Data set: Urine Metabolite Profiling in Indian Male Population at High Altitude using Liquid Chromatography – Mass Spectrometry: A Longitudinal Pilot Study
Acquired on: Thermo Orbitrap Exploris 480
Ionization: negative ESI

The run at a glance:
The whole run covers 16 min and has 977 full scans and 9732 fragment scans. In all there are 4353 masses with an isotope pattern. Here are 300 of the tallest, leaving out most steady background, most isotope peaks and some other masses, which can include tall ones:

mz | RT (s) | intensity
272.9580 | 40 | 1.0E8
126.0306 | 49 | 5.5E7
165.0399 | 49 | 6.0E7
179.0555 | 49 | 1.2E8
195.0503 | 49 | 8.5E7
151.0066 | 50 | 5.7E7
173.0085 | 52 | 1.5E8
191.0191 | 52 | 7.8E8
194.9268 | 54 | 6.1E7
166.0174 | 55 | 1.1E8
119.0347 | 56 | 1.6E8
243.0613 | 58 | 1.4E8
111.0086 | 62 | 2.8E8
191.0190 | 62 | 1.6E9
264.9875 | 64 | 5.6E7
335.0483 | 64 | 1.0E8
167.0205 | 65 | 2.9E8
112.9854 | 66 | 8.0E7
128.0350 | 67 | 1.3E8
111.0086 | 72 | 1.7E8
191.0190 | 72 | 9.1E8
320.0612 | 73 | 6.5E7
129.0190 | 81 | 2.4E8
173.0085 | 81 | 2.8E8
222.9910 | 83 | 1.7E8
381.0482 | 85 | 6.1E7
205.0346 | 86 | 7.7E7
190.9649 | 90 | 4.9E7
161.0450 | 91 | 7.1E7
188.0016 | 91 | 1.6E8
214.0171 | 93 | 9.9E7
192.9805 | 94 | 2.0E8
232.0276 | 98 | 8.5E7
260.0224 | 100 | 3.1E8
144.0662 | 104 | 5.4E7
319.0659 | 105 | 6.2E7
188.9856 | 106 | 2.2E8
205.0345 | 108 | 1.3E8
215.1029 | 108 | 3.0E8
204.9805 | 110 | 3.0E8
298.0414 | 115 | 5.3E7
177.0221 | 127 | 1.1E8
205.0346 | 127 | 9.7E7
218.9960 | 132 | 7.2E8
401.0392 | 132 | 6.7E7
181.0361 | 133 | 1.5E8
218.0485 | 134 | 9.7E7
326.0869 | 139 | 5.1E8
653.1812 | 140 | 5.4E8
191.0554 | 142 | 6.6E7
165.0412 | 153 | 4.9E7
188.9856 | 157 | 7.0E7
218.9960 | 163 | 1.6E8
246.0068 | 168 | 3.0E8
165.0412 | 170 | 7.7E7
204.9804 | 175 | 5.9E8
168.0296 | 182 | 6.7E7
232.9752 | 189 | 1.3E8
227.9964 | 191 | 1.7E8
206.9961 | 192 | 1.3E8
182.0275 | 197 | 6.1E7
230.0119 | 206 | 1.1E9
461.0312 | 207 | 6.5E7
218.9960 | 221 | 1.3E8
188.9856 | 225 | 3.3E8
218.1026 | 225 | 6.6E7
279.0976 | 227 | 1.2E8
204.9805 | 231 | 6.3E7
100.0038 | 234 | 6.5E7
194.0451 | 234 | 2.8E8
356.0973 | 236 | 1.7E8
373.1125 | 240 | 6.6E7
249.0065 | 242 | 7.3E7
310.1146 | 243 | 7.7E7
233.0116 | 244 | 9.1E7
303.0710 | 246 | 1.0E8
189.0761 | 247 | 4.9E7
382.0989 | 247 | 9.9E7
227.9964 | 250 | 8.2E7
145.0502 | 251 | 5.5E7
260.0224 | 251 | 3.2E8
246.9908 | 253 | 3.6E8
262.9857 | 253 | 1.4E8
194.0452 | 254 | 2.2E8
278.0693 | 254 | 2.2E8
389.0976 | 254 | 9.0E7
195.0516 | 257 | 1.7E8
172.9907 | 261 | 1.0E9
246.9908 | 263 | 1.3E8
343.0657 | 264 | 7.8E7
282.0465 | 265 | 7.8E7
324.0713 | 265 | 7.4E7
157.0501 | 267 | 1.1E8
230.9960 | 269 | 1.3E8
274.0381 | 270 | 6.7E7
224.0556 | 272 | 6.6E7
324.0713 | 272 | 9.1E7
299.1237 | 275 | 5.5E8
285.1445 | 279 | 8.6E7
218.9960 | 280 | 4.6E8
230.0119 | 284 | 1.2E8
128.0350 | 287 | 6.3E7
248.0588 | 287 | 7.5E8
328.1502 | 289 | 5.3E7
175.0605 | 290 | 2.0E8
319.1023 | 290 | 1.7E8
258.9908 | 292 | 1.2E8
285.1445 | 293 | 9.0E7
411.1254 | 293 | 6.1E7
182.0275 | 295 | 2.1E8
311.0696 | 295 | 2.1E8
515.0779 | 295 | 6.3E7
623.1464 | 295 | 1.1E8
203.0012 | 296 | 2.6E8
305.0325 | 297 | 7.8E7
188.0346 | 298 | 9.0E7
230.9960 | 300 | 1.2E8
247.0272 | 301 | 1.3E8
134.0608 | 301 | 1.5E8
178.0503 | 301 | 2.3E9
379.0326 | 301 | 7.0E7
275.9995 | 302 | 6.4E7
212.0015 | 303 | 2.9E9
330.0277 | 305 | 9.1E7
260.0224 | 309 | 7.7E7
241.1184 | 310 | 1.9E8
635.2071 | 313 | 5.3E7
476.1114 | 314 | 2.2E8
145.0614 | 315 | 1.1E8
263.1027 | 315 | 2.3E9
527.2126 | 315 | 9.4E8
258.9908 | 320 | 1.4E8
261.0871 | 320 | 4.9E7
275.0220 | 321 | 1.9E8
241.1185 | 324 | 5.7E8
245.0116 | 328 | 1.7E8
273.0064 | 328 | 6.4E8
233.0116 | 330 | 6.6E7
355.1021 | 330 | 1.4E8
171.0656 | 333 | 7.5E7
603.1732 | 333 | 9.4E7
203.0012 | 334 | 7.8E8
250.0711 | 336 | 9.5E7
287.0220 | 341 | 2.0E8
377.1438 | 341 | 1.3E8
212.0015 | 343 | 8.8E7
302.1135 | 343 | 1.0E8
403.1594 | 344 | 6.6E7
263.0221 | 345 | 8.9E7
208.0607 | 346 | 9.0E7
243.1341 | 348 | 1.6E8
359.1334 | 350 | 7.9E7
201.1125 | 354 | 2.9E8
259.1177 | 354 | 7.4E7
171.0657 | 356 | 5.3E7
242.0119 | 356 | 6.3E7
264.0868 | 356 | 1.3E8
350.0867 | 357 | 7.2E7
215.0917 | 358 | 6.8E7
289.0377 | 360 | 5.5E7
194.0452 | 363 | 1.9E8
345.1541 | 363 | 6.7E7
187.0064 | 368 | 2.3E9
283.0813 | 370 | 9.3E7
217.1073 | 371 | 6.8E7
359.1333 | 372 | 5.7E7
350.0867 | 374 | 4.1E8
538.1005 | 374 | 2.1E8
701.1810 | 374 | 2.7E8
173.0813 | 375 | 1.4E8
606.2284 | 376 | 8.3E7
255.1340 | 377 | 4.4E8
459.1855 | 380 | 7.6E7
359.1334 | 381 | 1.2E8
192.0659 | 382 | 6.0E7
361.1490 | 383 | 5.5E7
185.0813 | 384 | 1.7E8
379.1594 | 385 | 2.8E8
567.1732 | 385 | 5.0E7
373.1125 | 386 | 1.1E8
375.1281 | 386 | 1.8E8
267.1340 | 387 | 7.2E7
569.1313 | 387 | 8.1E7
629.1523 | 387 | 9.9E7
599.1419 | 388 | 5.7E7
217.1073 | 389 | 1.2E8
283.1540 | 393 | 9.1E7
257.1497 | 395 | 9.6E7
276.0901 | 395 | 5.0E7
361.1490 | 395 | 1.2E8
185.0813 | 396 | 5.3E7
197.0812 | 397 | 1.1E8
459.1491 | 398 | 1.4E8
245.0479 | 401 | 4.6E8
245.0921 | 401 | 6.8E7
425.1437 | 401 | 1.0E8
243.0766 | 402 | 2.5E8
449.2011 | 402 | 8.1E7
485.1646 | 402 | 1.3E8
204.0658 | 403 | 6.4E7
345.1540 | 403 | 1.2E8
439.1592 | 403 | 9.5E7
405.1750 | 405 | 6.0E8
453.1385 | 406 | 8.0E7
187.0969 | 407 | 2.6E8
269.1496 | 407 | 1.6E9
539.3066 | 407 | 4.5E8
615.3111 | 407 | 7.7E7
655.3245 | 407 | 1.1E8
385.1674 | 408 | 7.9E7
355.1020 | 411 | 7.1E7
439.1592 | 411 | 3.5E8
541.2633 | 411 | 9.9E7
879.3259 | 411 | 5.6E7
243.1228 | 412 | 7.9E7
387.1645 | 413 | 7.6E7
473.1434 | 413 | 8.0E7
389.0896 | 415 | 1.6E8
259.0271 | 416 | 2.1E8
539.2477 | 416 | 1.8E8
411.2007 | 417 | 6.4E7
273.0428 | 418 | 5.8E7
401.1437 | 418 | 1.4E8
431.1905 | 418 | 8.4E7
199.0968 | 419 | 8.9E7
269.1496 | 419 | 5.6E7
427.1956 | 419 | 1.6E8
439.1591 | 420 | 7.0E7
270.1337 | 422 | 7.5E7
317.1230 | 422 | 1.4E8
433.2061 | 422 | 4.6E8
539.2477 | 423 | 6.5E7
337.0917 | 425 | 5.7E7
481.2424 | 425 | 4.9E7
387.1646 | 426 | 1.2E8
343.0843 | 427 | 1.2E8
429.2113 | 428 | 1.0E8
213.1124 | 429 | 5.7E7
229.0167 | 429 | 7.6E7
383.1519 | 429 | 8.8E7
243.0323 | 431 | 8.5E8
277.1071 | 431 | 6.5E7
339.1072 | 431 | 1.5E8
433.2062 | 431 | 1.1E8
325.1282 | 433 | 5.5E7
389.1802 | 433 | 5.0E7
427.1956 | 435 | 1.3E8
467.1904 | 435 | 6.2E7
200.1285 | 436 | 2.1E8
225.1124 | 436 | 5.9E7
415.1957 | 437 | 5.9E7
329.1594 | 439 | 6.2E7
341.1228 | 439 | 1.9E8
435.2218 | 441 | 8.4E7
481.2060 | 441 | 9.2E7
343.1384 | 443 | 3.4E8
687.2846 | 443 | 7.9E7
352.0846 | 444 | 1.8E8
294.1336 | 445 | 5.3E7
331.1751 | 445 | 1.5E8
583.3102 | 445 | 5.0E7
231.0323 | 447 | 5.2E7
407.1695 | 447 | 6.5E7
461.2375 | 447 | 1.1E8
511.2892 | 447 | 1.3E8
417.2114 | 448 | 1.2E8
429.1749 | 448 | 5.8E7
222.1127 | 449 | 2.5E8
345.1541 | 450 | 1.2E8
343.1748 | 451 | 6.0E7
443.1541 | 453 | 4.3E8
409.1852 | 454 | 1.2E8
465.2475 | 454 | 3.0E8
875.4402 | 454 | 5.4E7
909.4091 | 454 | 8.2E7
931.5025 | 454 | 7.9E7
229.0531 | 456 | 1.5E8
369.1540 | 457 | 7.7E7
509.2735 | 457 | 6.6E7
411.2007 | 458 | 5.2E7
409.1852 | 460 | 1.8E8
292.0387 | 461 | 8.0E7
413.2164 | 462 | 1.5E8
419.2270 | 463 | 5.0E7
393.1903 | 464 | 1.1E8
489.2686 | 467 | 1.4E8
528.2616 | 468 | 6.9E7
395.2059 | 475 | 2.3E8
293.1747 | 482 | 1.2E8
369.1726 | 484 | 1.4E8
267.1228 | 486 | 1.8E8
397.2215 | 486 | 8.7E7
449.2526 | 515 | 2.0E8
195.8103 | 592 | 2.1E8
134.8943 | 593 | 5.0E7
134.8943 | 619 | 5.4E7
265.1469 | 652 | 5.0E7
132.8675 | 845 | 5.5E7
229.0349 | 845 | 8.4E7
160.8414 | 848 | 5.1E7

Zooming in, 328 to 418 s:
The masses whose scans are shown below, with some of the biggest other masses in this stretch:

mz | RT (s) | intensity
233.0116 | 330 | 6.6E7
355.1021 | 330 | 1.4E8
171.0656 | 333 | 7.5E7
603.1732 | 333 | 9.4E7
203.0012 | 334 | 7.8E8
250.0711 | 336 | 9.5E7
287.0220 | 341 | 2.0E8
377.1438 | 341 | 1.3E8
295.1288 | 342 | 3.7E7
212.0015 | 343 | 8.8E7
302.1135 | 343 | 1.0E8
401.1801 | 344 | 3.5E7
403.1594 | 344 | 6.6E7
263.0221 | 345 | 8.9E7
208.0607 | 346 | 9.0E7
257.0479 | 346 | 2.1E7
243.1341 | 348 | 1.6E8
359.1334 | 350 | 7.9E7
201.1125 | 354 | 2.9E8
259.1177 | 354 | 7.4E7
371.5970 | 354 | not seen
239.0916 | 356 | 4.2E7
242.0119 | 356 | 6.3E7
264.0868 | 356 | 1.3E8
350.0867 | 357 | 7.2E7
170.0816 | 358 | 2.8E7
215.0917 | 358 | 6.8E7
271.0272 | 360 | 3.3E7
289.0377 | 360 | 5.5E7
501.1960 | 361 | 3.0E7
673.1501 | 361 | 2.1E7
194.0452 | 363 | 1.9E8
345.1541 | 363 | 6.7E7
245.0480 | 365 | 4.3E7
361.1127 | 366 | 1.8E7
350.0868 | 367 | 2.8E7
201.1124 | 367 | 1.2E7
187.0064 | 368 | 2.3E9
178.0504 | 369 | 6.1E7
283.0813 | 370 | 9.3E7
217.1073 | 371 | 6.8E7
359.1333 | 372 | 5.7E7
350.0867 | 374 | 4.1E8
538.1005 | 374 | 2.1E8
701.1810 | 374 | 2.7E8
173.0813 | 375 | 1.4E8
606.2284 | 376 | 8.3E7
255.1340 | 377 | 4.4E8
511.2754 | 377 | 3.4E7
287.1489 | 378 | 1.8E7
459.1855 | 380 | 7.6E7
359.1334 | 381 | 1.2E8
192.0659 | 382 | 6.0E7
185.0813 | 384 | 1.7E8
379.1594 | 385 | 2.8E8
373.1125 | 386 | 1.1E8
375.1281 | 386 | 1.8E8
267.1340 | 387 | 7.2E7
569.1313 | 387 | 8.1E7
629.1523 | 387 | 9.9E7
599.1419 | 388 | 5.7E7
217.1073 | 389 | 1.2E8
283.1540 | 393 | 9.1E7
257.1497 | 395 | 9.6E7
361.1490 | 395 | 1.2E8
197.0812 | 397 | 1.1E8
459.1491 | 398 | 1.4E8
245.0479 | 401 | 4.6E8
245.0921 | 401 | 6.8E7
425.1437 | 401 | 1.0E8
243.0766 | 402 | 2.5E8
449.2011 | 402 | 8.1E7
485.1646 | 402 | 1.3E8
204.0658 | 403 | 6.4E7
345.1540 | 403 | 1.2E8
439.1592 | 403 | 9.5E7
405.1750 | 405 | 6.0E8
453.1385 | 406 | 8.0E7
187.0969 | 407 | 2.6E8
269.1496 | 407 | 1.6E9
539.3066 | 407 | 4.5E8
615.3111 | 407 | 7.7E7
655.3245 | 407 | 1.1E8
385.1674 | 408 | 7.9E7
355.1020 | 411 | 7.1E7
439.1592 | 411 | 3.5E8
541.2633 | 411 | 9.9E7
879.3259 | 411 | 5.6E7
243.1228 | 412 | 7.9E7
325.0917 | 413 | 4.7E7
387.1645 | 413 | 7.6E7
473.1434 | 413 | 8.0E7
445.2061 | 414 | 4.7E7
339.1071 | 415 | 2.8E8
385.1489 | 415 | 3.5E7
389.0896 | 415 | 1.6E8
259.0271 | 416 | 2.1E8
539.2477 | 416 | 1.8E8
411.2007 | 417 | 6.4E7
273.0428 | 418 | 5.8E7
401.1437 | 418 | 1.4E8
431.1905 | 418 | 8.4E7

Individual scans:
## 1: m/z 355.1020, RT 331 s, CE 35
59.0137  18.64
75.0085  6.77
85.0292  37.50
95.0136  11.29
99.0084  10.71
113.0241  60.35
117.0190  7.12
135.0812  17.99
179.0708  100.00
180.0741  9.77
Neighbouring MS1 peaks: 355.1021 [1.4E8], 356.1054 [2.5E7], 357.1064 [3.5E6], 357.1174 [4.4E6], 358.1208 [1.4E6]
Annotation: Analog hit: 4-Methylumbelliferyl glucuronide | Cc1cc(=O)oc2cc(OC3OC(C(=O)O)C(O)C(O)C3O)ccc12 | [M-H]- | delta +4.0313 | +H4. Likely C16H20O9, observed as [M-H]-. Probably four more hydrogens; the site is not known. The formula is firmer than the structure.
Peak assignments:
  59.0137: C2H3O2-
  75.0085: C2H3O3-
  85.0292: C4H5O2-
  95.0136: C5H3O2-
  99.0084: C4H3O3-
  113.0241: C5H5O3-
  117.0190: C4H5O4-
  135.0812: C9H11O-
  179.0708: C10H11O3-

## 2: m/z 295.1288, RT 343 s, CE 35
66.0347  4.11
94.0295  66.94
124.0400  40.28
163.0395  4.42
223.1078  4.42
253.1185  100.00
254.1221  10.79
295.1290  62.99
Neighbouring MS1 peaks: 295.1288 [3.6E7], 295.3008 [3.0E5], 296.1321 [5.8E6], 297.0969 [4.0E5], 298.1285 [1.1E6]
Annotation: Ion C14H19N2O5-, likely [M-H]- of C14H20N2O5; structure open.
Chance of each structure for C14H20N2O5 [M-H]-:
  CC(=O)NC(CCCCn1c(C=O)ccc1CO)C(=O)O (in silico) (0.19)
  other (0.81)
Peak assignments:
  66.0347: C4H4N-
  94.0295: C5H4NO-
  124.0400: C6H6NO2-
  163.0395: C9H7O3-
  223.1078: C11H15N2O3- (loss of C3H4O2)
  253.1185: C12H17N2O4- (loss of C2H2O)
  295.1290: C14H19N2O5- (precursor)

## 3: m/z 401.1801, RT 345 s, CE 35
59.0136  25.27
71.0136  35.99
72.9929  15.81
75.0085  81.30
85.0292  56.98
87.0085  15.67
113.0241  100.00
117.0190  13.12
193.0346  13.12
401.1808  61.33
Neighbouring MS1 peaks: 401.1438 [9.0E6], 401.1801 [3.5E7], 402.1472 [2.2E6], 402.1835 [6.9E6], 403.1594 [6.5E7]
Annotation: Ion C19H29O9-, likely [M-H]- of C19H30O9; structure open.
Peak assignments:
  59.0136: C2H3O2-
  71.0136: C3H3O2-
  72.9929: C2HO3-
  75.0085: C2H3O3-
  85.0292: C4H5O2-
  87.0085: C3H3O3-
  113.0241: C5H5O3-
  117.0190: C4H5O4-
  193.0346: C6H9O7-
  401.1808: C19H29O9- (precursor)

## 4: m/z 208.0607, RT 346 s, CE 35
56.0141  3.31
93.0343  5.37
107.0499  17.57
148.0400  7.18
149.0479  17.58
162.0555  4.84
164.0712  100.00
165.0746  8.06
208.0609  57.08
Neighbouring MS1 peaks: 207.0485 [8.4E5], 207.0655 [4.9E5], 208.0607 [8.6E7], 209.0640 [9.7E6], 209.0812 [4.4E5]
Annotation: Ion formula C10H10NO4-; adduct and structure open.
Peak assignments:
  93.0343: C6H5O-
  107.0499: C7H7O-
  148.0400: C8H6NO2- (loss of C2H4O2)
  149.0479: C8H7NO2-•
  162.0555: C9H8NO2- (loss of CH2O2)
  164.0712: C9H10NO2- (loss of CO2)
  208.0609: C10H10NO4- (precursor)

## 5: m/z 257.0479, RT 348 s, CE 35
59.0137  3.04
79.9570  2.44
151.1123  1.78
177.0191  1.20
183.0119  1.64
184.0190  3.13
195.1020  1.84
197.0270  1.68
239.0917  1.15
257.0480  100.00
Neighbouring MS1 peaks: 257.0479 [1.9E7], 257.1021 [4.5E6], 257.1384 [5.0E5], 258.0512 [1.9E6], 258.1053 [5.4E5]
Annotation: Ion formula C11H13O5S-; adduct and structure open.
Peak assignments:
  59.0137: C2H3O2-
  177.0191: C9H5O4-
  183.0119: C8H7O3S- (loss of C3H6O2)
  184.0190: C8H8O3S-•
  197.0270: C9H9O3S- (loss of C2H4O2)
  257.0480: C11H13O5S- (precursor)

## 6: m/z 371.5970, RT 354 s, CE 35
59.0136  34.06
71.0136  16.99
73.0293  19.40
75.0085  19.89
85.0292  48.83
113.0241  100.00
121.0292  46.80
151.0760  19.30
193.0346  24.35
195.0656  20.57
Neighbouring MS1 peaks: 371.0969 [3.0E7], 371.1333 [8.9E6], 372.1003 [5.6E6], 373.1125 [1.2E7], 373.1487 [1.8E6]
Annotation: Fragments with one fitting formula: 151.0760 C9H11O2-, 113.0241 C5H5O3-, 85.0292 C4H5O2-, 75.0085 C2H3O3-, 73.0293 C3H5O2-, 71.0136 C3H3O2-, 59.0136 C2H3O2-. Often a marker: 113.0241 (hexuronic acid or hexose fragment); isomers are possible. No confident formula. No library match.

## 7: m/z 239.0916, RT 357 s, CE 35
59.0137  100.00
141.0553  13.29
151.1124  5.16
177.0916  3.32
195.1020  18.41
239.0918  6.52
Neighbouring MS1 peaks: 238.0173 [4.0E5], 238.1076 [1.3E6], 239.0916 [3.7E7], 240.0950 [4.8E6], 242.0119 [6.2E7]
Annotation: Level 3: related to the [M-H]- ion of 12-hydroxyjasmonic acid, O=C(O)CC1CCC(=O)C1CC=CCCO, with +O -H2 (+13.9793 Da). That gives C12H16O5 ([M-H]-). Reads as CH2 oxidized to a carbonyl. The formula is firmer than the structure.
Peak assignments:
  59.0137: C2H3O2-
  151.1124: C10H15O- (loss of C2O4)
  177.0916: C11H13O2- (loss of CH2O3)
  195.1020: C11H15O3- (loss of CO2)
  239.0918: C12H15O5- (precursor)

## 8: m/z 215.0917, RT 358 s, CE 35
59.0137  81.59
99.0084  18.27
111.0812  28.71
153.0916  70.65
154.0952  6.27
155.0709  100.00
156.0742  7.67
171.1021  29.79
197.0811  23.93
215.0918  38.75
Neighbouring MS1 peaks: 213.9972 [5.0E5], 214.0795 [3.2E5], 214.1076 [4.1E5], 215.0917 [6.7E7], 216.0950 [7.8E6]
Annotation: Ion formula C10H15O5-; adduct and structure open.
Peak assignments:
  59.0137: C2H3O2-
  99.0084: C4H3O3-
  111.0812: C7H11O-
  153.0916: C9H13O2- (loss of CH2O3)
  155.0709: C8H11O3- (loss of C2H4O2)
  171.1021: C9H15O3- (loss of CO2)
  197.0811: C10H13O4- (loss of H2O)
  215.0918: C10H15O5- (precursor)

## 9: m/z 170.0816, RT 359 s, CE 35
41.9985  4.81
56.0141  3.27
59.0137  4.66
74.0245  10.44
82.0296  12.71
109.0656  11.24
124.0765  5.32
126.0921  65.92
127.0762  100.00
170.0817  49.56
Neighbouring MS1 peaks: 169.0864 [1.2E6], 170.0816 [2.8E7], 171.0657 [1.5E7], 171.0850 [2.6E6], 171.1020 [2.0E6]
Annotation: Ion formula C8H12NO3-; adduct and structure open.
Peak assignments:
  41.9985: CNO-
  59.0137: C2H3O2-
  74.0245: C2H4NO2- (loss of C6H8O)
  82.0296: C4H4NO- (loss of C4H8O2)
  109.0656: C7H9O- (loss of CH3NO2)
  124.0765: C7H10NO- (loss of CH2O2)
  126.0921: C7H12NO- (loss of CO2)
  127.0762: C7H11O2- (loss of HNCO)
  170.0817: C8H12NO3- (precursor)

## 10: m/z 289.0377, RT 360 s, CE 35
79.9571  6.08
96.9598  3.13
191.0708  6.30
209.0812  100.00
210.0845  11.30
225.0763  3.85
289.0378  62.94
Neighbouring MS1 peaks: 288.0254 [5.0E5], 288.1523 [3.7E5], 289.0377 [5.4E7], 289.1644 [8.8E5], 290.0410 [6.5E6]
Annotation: Ion formula C11H13O7S-; adduct and structure open.
Peak assignments:
  191.0708: C11H11O3- (loss of H2O4S)
  209.0812: C11H13O4- (loss of SO3)
  289.0378: C11H13O7S- (precursor)

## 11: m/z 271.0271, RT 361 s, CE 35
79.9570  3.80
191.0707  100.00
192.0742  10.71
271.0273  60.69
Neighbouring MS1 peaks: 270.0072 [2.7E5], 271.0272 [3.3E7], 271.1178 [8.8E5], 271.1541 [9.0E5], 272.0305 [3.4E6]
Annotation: Ion C11H11O6S-, likely [M-H]- of C11H12O6S; structure open.
Chance of each structure for C11H12O6S [M-H]-:
  5-(4'-Hydroxyphenyl)-gamma-valerolactone 4'-sulfate, O=C1CCC(Cc2ccc(OS(=O)(=O)O)cc2)O1 (0.15)
  5-(Hydroxyphenyl)-gamma-valerolactone-O-sulphate, O=C1CCC(Cc2cccc(OS(=O)(=O)O)c2)O1 (0.03)
  other (0.82)
Peak assignments:
  191.0707: C11H11O3- (loss of SO3)
  271.0273: C11H11O6S- (precursor)

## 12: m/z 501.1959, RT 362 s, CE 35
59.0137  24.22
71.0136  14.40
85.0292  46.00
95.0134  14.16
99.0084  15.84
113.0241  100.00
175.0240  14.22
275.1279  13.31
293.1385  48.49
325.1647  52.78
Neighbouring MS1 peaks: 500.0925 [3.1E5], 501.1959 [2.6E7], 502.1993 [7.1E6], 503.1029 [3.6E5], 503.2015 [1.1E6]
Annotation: Ion C23H33O12-, likely [M-H]- of C23H34O12; structure open.
Peak assignments:
  59.0137: C2H3O2-
  71.0136: C3H3O2-
  85.0292: C4H5O2-
  95.0134: C5H3O2-
  99.0084: C4H3O3-
  113.0241: C5H5O3-
  175.0240: C6H7O6-
  275.1279: C16H19O4-
  293.1385: C16H21O5-
  325.1647: C17H25O6-

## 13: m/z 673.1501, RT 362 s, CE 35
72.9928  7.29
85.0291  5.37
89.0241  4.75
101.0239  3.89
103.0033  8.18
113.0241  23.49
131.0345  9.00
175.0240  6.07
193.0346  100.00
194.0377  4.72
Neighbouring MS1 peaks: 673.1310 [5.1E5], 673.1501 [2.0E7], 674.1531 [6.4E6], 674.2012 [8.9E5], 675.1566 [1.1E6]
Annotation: Fragments with one fitting formula: 131.0345 C5H7O4-, 113.0241 C5H5O3-, 103.0033 C3H3O4-, 85.0291 C4H5O2-, 72.9928 C2HO3-. Often a marker: 113.0241 (hexuronic acid or hexose fragment); isomers are possible. No confident formula. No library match.

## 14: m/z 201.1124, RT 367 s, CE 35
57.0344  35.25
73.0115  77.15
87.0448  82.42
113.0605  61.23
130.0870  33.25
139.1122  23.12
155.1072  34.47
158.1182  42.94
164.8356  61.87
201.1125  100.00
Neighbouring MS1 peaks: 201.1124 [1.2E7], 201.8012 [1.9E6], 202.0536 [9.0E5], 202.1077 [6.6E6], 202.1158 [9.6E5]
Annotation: Ion formula C10H17O4-; adduct and structure open.
Peak assignments:
  57.0344: C3H5O-
  87.0448: C4H7O2-
  113.0605: C6H9O2- (loss of C4H8O2)
  139.1122: C9H15O- (loss of CH2O3)
  155.1072: C9H15O2- (loss of CH2O2)
  201.1125: C10H17O4- (precursor)

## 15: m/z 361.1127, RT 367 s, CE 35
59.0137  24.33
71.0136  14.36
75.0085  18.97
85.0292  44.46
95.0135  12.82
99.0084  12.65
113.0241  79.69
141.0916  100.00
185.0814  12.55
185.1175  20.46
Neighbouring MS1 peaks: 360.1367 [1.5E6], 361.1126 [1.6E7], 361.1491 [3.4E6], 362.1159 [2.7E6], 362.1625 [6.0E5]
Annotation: Ion C15H21O10-, likely [M-H]- of C15H22O10; structure open. Likely class: Organooxygen compounds.
Peak assignments:
  59.0137: C2H3O2-
  71.0136: C3H3O2-
  75.0085: C2H3O3-
  85.0292: C4H5O2-
  95.0135: C5H3O2-
  99.0084: C4H3O3-
  113.0241: C5H5O3-
  141.0916: C8H13O2-
  185.0814: C9H13O4-
  185.1175: C10H17O3-

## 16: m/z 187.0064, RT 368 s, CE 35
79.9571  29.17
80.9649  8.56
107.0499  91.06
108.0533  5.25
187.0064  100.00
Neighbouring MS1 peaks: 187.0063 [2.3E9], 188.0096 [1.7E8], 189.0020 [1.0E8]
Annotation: Ion formula C7H7O4S-; adduct and structure open.
Peak assignments:
  80.9649: HO3S-
  107.0499: C7H7O- (loss of SO3)
  187.0064: C7H7O4S- (precursor)

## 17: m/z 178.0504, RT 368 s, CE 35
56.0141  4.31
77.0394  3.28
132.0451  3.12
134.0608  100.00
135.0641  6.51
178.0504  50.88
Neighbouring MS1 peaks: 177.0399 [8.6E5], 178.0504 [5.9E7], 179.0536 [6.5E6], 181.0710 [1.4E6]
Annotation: Ion formula C9H8NO3-; adduct and structure open.
Peak assignments:
  56.0141: C2H2NO-
  134.0608: C8H8NO- (loss of CO2)
  178.0504: C9H8NO3- (precursor)

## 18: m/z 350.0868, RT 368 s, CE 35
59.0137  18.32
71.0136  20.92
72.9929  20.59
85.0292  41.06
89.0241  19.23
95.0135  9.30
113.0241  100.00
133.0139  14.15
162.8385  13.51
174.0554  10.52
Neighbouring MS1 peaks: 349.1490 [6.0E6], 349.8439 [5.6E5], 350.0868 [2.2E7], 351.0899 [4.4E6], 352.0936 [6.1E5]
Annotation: Ion C16H16NO8-, likely [M-H]- of C16H17NO8; structure open.
Chance of each structure for C16H17NO8 [M-H]-:
  Indolylacetylglucuronide, O=C(Cc1c[nH]c2ccccc12)OC1OC(C(=O)O)C(O)C(O)C1O (0.14)
  other (0.86)
Peak assignments:
  59.0137: C2H3O2-
  71.0136: C3H3O2-
  72.9929: C2HO3-
  85.0292: C4H5O2-
  89.0241: C3H5O3-
  95.0135: C5H3O2-
  113.0241: C5H5O3-
  133.0139: C4H5O5-
  174.0554: C10H8NO2-

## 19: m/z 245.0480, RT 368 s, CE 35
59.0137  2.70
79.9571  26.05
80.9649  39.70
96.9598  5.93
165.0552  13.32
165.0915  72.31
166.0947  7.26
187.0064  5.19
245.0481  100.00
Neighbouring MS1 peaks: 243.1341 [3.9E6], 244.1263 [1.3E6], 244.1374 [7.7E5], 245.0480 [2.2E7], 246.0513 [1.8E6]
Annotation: Ion C10H13O5S-, likely [M-H]- of C10H14O5S; structure open. Likely class: Organic sulfuric acids and derivatives.
Chance of each structure for C10H14O5S [M-H]-:
  (3-tert-butyl-4-hydroxyphenyl) hydrogen sulfate, CC(C)(C)c1cc(OS(=O)(=O)O)ccc1O (0.41)
  (2-tert-butyl-4-hydroxyphenyl) hydrogen sulfate, CC(C)(C)c1cc(O)ccc1OS(=O)(=O)O (in silico) (0.06)
  other (0.53)
Peak assignments:
  80.9649: HO3S-
  96.9598: HO4S-
  165.0552: C9H9O3- (loss of CH4O2S)
  165.0915: C10H13O2- (loss of SO3)
  187.0064: C7H7O4S- (loss of C3H6O)
  245.0481: C10H13O5S- (precursor)

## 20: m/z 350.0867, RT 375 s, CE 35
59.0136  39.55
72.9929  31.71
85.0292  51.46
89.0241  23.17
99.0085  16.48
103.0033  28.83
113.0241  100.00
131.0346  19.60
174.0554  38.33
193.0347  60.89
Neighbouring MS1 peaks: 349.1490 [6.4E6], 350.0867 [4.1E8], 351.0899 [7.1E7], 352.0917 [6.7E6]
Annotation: Ion C16H16NO8-, likely [M-H]- of C16H17NO8; structure open.
Chance of each structure for C16H17NO8 [M-H]-:
  Indolylacetylglucuronide, O=C(Cc1c[nH]c2ccccc12)OC1OC(C(=O)O)C(O)C(O)C1O (0.14)
  other (0.86)
Peak assignments:
  59.0136: C2H3O2-
  72.9929: C2HO3-
  85.0292: C4H5O2-
  89.0241: C3H5O3-
  99.0085: C4H3O3-
  103.0033: C3H3O4-
  113.0241: C5H5O3-
  131.0346: C5H7O4-
  174.0554: C10H8NO2-
  193.0347: C6H9O7-

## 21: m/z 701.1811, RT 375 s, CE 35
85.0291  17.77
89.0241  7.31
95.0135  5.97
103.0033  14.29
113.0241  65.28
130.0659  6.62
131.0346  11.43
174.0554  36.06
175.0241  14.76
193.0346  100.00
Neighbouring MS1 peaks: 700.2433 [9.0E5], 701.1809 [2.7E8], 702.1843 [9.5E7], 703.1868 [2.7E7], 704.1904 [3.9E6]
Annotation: Comes out with scan 20, and together they fit one molecule, C16H17NO8, as [M-H]- there and [2M-H]- here. So this ion is probably C32H33N2O16-.
Chance of each structure for C16H17NO8 [2M-H]-:
  Indolylacetylglucuronide, O=C(Cc1c[nH]c2ccccc12)OC1OC(C(=O)O)C(O)C(O)C1O (0.19)
  O=C(O)C1OC(OC2C(=NO)C=Cc3ccccc32)C(O)C(O)C1O (0.08)
  O=C(Cc1cc2ccccc2[nH]1)OC1OC(C(=O)O)C(O)C(O)C1O (in silico) (0.04)
  other (0.69)
Peak assignments:
  85.0291: C4H5O2-
  89.0241: C3H5O3-
  95.0135: C5H3O2-
  103.0033: C3H3O4-
  113.0241: C5H5O3-
  130.0659: C9H8N-
  131.0346: C5H7O4-
  174.0554: C10H8NO2-
  175.0241: C6H7O6-
  193.0346: C6H9O7-

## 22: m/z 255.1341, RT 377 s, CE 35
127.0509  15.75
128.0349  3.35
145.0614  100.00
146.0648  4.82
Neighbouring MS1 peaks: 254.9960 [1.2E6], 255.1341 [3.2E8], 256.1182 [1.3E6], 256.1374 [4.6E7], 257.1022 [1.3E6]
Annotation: Ion formula C12H19N2O4-; adduct and structure open. Likely class: Carboxylic acids and derivatives.
Peak assignments:
  127.0509: C5H7N2O2-
  145.0614: C5H9N2O3-

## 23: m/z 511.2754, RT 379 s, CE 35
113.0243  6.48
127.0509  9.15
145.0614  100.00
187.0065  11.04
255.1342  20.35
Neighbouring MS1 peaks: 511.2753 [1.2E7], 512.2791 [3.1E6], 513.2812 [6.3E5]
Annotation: Ion formula C24H39N4O8-; adduct and structure open. Another ion of the same compound would help confirm this.
Peak assignments:
  113.0243: C5H5O3-
  127.0509: C5H7N2O2-
  145.0614: C5H9N2O3-
  255.1342: C12H19N2O4-

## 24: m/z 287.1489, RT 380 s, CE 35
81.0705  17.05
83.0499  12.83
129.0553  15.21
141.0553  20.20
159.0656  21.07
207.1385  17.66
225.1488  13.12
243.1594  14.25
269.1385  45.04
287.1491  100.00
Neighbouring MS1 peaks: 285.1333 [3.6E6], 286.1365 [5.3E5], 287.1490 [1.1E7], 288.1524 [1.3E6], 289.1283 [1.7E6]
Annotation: Ion C14H23O6-, likely [M-H]- of C14H24O6; structure open.
Peak assignments:
  81.0705: C6H9-
  83.0499: C5H7O-
  129.0553: C6H9O3-
  141.0553: C7H9O3-
  159.0656: C7H11O4-
  207.1385: C13H19O2- (loss of CH4O4)
  225.1488: C13H21O3- (loss of CH2O3)
  243.1594: C13H23O4- (loss of CO2)
  269.1385: C14H21O5- (loss of H2O)
  287.1491: C14H23O6- (precursor)

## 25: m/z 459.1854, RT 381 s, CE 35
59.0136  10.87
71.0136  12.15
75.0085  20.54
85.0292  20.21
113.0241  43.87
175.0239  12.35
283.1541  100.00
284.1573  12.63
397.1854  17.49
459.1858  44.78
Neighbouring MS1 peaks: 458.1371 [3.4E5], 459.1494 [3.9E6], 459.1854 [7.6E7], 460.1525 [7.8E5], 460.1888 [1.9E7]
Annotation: Ion C21H31O11-, likely [M-H]- of C21H32O11; structure open.
Peak assignments:
  59.0136: C2H3O2-
  71.0136: C3H3O2-
  75.0085: C2H3O3-
  85.0292: C4H5O2-
  113.0241: C5H5O3-
  175.0239: C6H7O6-
  283.1541: C15H23O5-
  397.1854: C20H29O8- (loss of CH2O3)
  459.1858: C21H31O11- (precursor)

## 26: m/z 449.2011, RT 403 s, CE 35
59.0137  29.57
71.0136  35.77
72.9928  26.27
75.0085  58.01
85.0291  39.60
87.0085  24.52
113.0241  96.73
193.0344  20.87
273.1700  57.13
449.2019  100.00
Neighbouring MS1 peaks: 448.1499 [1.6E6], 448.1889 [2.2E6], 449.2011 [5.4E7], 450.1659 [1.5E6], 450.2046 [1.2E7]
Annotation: Ion formula C20H33O11-; adduct and structure open.
Peak assignments:
  59.0137: C2H3O2-
  71.0136: C3H3O2-
  72.9928: C2HO3-
  75.0085: C2H3O3-
  85.0291: C4H5O2-
  87.0085: C3H3O3-
  113.0241: C5H5O3-
  193.0344: C6H9O7-
  273.1700: C14H25O5-
  449.2019: C20H33O11- (precursor)

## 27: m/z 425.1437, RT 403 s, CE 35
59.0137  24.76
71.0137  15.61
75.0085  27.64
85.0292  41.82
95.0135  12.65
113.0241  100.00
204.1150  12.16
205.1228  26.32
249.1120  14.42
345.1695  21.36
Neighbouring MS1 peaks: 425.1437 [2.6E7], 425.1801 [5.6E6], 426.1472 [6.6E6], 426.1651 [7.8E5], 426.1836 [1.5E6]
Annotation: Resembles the [M-H]- spectrum of alpha-CEHC glucuronide (Cc1c(C)c2c(c(C)c1OC1OC(C(=O)O)C(O)C(O)C1O)CCC(C)(CCC(=O)O)O2, m/z 453.1766); the precursor differs by -C2H4. Likely C20H26O10, observed as [M-H]-. The link is tentative.
Peak assignments:
  59.0137: C2H3O2-
  71.0137: C3H3O2-
  75.0085: C2H3O3-
  85.0292: C4H5O2-
  95.0135: C5H3O2-
  113.0241: C5H5O3-
  204.1150: C13H16O2-•
  205.1228: C13H17O2-
  249.1120: C14H17O4-

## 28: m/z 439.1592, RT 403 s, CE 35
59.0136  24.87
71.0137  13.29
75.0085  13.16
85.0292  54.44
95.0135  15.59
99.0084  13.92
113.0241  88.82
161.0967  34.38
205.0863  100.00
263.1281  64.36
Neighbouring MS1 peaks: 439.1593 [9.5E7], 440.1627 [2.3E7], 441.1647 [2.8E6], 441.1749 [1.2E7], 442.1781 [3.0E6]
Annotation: Ion C21H27O10-, likely [M-H]- of C21H28O10; structure open.
Peak assignments:
  59.0136: C2H3O2-
  71.0137: C3H3O2-
  75.0085: C2H3O3-
  85.0292: C4H5O2-
  95.0135: C5H3O2-
  99.0084: C4H3O3-
  113.0241: C5H5O3-
  161.0967: C11H13O-
  205.0863: C12H13O3-
  263.1281: C15H19O4-

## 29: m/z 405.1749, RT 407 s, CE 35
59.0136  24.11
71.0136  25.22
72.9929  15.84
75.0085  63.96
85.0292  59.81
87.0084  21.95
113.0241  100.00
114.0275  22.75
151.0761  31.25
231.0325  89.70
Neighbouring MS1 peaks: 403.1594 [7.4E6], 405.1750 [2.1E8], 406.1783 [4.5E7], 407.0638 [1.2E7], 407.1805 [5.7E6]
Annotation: Ion C18H29O10-, likely [M-H]- of C18H30O10; structure open.
Peak assignments:
  59.0136: C2H3O2-
  71.0136: C3H3O2-
  72.9929: C2HO3-
  75.0085: C2H3O3-
  85.0292: C4H5O2-
  87.0084: C3H3O3-
  113.0241: C5H5O3-
  151.0761: C9H11O2-

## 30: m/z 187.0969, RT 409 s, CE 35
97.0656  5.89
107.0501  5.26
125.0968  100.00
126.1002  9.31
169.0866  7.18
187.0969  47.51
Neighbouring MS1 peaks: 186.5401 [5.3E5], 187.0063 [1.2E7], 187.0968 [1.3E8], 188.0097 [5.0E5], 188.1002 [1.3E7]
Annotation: [M-H]- of Azelaic acid (C9H16O4); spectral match. C(CCCCCCC(=O)O)C(=O)O Stereochemistry is not determined.
Peak assignments:
  97.0656: C6H9O- (loss of C3H6O3)
  125.0968: C8H13O- (loss of CH2O3)
  169.0866: C9H13O3- (loss of H2O)
  187.0969: C9H15O4- (precursor)

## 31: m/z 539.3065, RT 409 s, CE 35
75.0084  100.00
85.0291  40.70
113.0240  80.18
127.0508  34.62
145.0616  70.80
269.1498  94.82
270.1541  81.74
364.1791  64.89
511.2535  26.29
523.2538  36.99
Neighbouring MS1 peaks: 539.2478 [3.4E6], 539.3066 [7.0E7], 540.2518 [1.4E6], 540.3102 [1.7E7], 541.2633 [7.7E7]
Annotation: Ion formula C26H43N4O8-; adduct and structure open. Likely class: Carboxylic acids and derivatives.
Peak assignments:
  75.0084: C2H3O3-
  85.0291: C4H5O2-
  113.0240: C5H5O3-
  127.0508: C5H7N2O2-
  145.0616: C5H9N2O3-
  269.1498: C13H21N2O4-
  270.1541: C10H24NO7-

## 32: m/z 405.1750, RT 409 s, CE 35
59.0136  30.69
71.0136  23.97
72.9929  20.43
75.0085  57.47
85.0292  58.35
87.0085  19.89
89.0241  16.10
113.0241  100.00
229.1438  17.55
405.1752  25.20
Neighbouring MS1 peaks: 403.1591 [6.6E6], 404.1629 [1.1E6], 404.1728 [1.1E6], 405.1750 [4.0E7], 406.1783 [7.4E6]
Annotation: Ion formula C18H29O10-; adduct and structure open.
Peak assignments:
  59.0136: C2H3O2-
  71.0136: C3H3O2-
  72.9929: C2HO3-
  75.0085: C2H3O3-
  85.0292: C4H5O2-
  87.0085: C3H3O3-
  89.0241: C3H5O3-
  113.0241: C5H5O3-
  229.1438: C12H21O4-
  405.1752: C18H29O10- (precursor)

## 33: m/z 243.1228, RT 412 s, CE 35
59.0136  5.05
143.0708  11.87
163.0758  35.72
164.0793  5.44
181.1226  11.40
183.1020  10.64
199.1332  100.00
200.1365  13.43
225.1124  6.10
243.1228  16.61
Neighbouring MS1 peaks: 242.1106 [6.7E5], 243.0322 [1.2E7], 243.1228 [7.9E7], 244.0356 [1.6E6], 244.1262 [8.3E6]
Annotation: Ion formula C12H19O5-; adduct and structure open.
Peak assignments:
  59.0136: C2H3O2-
  143.0708: C7H11O3-
  163.0758: C10H11O2-
  181.1226: C11H17O2- (loss of CH2O3)
  183.1020: C10H15O3- (loss of C2H4O2)
  199.1332: C11H19O3- (loss of CO2)
  225.1124: C12H17O4- (loss of H2O)
  243.1228: C12H19O5- (precursor)

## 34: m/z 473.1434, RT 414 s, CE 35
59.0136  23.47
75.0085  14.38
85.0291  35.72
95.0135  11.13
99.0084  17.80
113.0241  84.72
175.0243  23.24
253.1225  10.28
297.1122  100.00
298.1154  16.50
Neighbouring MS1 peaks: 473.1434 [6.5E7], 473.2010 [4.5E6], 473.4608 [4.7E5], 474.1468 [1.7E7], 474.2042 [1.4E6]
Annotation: Ion formula C24H25O10-; adduct and structure open.
Peak assignments:
  59.0136: C2H3O2-
  75.0085: C2H3O3-
  85.0291: C4H5O2-
  95.0135: C5H3O2-
  99.0084: C4H3O3-
  113.0241: C5H5O3-
  175.0243: C6H7O6-
  253.1225: C17H17O2-
  297.1122: C18H17O4-

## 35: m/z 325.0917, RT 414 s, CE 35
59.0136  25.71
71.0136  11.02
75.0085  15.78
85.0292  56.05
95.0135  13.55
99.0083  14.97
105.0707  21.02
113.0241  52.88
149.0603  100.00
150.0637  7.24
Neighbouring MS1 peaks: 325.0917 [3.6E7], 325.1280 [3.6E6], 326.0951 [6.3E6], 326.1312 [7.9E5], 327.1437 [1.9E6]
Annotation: Ion C15H17O8-, likely [M-H]- of C15H18O8; structure open. Likely class: Organooxygen compounds.
Peak assignments:
  59.0136: C2H3O2-
  71.0136: C3H3O2-
  75.0085: C2H3O3-
  85.0292: C4H5O2-
  95.0135: C5H3O2-
  99.0083: C4H3O3-
  105.0707: C8H9-
  113.0241: C5H5O3-
  149.0603: C9H9O2-

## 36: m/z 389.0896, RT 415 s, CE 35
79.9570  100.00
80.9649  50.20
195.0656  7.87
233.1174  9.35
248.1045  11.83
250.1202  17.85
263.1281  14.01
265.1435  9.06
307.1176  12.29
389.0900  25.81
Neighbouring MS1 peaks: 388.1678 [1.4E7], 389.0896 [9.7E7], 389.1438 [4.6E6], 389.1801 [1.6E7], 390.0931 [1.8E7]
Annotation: Ion C16H21O9S-, likely [M-H]- of C16H22O9S; structure open.
Peak assignments:
  80.9649: HO3S-
  195.0656: C10H11O4-
  233.1174: C14H17O3-
  248.1045: C14H16O4-•
  250.1202: C14H18O4-•
  263.1281: C15H19O4-
  265.1435: C15H21O4-
  307.1176: C16H19O6- (loss of H2O3S)
  389.0900: C16H21O9S- (precursor)

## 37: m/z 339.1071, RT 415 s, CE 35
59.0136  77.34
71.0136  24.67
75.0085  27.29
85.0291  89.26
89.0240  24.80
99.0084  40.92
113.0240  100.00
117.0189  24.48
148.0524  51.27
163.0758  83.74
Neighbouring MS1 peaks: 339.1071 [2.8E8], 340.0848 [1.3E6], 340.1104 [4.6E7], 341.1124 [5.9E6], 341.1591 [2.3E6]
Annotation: Ion C16H19O8-, likely [M-H]- of C16H20O8; structure open.
Peak assignments:
  59.0136: C2H3O2-
  71.0136: C3H3O2-
  75.0085: C2H3O3-
  85.0291: C4H5O2-
  89.0240: C3H5O3-
  99.0084: C4H3O3-
  113.0240: C5H5O3-
  117.0189: C4H5O4-
  148.0524: C9H8O2-•
  163.0758: C10H11O2-

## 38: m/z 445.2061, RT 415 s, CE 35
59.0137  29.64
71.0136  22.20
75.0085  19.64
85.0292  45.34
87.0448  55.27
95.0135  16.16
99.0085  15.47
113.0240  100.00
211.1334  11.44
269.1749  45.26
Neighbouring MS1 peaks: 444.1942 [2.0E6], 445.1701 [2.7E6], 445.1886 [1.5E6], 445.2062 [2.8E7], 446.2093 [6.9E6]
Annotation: Ion C21H33O10-, likely [M-H]- of C21H34O10; structure open.
Peak assignments:
  59.0137: C2H3O2-
  71.0136: C3H3O2-
  75.0085: C2H3O3-
  85.0292: C4H5O2-
  87.0448: C4H7O2-
  95.0135: C5H3O2-
  99.0085: C4H3O3-
  113.0240: C5H5O3-
  211.1334: C12H19O3-
  269.1749: C15H25O4-

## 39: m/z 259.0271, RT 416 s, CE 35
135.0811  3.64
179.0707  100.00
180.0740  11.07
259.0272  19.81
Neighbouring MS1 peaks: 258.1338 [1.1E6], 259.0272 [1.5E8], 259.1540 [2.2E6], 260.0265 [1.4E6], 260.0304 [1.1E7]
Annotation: Ion C10H11O6S-, likely [M-H]- of C10H12O6S; structure open.
Peak assignments:
  179.0707: C10H11O3- (loss of SO3)
  259.0272: C10H11O6S- (precursor)

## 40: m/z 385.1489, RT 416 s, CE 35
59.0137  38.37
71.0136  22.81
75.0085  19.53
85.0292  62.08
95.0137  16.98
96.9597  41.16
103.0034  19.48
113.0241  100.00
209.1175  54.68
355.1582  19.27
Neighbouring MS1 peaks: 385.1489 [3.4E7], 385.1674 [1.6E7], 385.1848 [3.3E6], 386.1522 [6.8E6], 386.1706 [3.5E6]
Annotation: Ion C18H25O9-, likely [M-H]- of C18H26O9; structure open.
Peak assignments:
  59.0137: C2H3O2-
  71.0136: C3H3O2-
  75.0085: C2H3O3-
  85.0292: C4H5O2-
  95.0137: C5H3O2-
  103.0034: C3H3O4-
  113.0241: C5H5O3-
  209.1175: C12H17O3-

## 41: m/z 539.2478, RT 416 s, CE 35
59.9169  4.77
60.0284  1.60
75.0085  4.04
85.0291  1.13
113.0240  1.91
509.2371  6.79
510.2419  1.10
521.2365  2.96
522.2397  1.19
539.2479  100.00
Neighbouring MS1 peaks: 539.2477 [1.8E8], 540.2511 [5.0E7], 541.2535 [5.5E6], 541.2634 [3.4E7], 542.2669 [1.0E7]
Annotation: Ion formula C27H39O11-; adduct and structure open. Likely class: Steroids and steroid derivatives.
Peak assignments:
  75.0085: C2H3O3-
  85.0291: C4H5O2-
  113.0240: C5H5O3-
  509.2371: C26H37O10- (loss of CH2O)
  521.2365: C27H37O10- (loss of H2O)
  539.2479: C27H39O11- (precursor)

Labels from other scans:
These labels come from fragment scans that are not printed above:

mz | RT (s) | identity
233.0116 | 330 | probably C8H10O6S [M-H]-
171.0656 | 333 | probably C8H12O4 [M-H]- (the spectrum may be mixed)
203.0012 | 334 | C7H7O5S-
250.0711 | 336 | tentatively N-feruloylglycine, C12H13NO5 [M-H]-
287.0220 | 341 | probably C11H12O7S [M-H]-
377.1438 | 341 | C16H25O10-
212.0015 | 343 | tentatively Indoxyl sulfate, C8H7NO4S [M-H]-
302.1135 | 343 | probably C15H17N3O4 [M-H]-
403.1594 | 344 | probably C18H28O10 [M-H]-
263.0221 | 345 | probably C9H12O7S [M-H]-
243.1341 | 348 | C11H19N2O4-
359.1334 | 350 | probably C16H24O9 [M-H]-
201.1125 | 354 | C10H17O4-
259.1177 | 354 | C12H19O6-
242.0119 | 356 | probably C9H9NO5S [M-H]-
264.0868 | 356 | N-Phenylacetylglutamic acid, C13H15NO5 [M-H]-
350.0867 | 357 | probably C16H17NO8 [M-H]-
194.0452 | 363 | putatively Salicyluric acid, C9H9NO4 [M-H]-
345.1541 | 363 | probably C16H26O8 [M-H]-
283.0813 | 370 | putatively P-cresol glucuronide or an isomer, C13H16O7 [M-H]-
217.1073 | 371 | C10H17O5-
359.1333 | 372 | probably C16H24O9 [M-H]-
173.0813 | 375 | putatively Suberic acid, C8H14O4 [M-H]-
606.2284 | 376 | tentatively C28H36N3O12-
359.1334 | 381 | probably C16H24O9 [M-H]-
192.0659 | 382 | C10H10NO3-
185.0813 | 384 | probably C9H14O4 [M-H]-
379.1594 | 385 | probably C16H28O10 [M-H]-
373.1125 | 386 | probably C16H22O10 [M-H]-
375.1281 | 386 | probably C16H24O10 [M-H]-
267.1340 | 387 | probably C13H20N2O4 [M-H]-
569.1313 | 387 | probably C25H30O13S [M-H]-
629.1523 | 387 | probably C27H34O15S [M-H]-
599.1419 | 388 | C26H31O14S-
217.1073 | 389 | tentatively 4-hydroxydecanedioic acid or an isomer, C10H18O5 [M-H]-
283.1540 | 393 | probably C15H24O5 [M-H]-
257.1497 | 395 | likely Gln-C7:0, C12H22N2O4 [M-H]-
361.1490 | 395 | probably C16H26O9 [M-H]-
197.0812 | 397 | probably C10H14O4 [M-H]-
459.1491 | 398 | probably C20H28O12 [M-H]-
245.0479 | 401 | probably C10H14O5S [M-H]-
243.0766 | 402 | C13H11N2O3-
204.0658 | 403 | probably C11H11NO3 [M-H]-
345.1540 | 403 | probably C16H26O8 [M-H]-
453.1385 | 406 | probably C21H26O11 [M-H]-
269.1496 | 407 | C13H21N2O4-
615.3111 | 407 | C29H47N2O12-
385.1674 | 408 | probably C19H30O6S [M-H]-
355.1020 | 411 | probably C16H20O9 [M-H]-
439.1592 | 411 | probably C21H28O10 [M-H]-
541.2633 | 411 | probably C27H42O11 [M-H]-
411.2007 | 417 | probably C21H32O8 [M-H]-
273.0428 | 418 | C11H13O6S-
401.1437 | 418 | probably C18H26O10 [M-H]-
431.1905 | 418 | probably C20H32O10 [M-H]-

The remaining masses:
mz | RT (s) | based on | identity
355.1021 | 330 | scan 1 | probably C16H20O9 [M-H]-
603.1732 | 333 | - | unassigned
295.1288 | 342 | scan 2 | probably C14H20N2O5 [M-H]-
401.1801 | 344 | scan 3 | probably C19H30O9 [M-H]-
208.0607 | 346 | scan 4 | C10H10NO4-
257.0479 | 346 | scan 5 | C11H13O5S-
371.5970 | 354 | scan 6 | unassigned
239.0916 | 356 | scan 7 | probably C12H16O5 [M-H]-
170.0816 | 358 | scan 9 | C8H12NO3-
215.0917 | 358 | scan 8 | C10H15O5-
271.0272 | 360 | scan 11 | probably C11H12O6S [M-H]-
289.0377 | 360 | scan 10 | C11H13O7S-
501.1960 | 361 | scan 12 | probably C23H34O12 [M-H]-
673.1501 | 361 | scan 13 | unassigned
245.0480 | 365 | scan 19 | probably C10H14O5S [M-H]-
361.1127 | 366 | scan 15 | probably C15H22O10 [M-H]-
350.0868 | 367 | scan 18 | probably C16H17NO8 [M-H]-
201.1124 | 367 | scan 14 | C10H17O4-
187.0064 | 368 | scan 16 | C7H7O4S-
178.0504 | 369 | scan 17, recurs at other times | C9H8NO3- (perhaps background, or a peak's tail)
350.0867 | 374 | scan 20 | probably C16H17NO8 [M-H]-
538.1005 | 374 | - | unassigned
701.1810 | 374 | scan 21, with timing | probably [2M-H]- of the molecule that gives 350.0867 (C16H17NO8)
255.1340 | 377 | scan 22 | C12H19N2O4-
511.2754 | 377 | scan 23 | probably C24H39N4O8-
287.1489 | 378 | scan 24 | probably C14H24O6 [M-H]-
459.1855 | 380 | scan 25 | probably C21H32O11 [M-H]-
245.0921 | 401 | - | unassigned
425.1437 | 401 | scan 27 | probably C20H26O10 [M-H]-
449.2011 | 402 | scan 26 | C20H33O11-
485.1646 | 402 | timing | probably [M+HCOO]- of the molecule that gives 439.1592 (C21H28O10)
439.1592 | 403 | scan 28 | probably C21H28O10 [M-H]-
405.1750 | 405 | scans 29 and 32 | probably C18H30O10 [M-H]-
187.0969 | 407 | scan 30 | putatively Azelaic acid, C9H16O4 [M-H]-
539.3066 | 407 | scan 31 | C26H43N4O8-
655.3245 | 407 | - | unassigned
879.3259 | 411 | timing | probably [2M-H]- of the molecule that gives 439.1592 (C21H28O10)
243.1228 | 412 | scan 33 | C12H19O5-
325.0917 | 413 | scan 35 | probably C15H18O8 [M-H]-
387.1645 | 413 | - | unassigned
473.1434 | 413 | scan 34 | C24H25O10-
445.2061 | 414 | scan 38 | probably C21H34O10 [M-H]-
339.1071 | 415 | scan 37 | probably C16H20O8 [M-H]-
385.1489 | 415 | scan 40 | probably C18H26O9 [M-H]-
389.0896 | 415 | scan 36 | probably C16H22O9S [M-H]-
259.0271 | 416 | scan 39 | probably C10H12O6S [M-H]-
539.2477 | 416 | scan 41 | C27H39O11-

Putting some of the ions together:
- At 374 s, 2 masses probably come from one molecule, C16H17NO8: 350.0867 [M-H]- and 701.1810 [2M-H]-.
- At 403 s, 2 masses probably come from one molecule, C21H28O10: 439.1592 [M-H]- and 485.1646 [M+HCOO]-.
- At 411 s, 2 masses probably come from one molecule, C21H28O10: 439.1592 [M-H]- and 879.3259 [2M-H]-.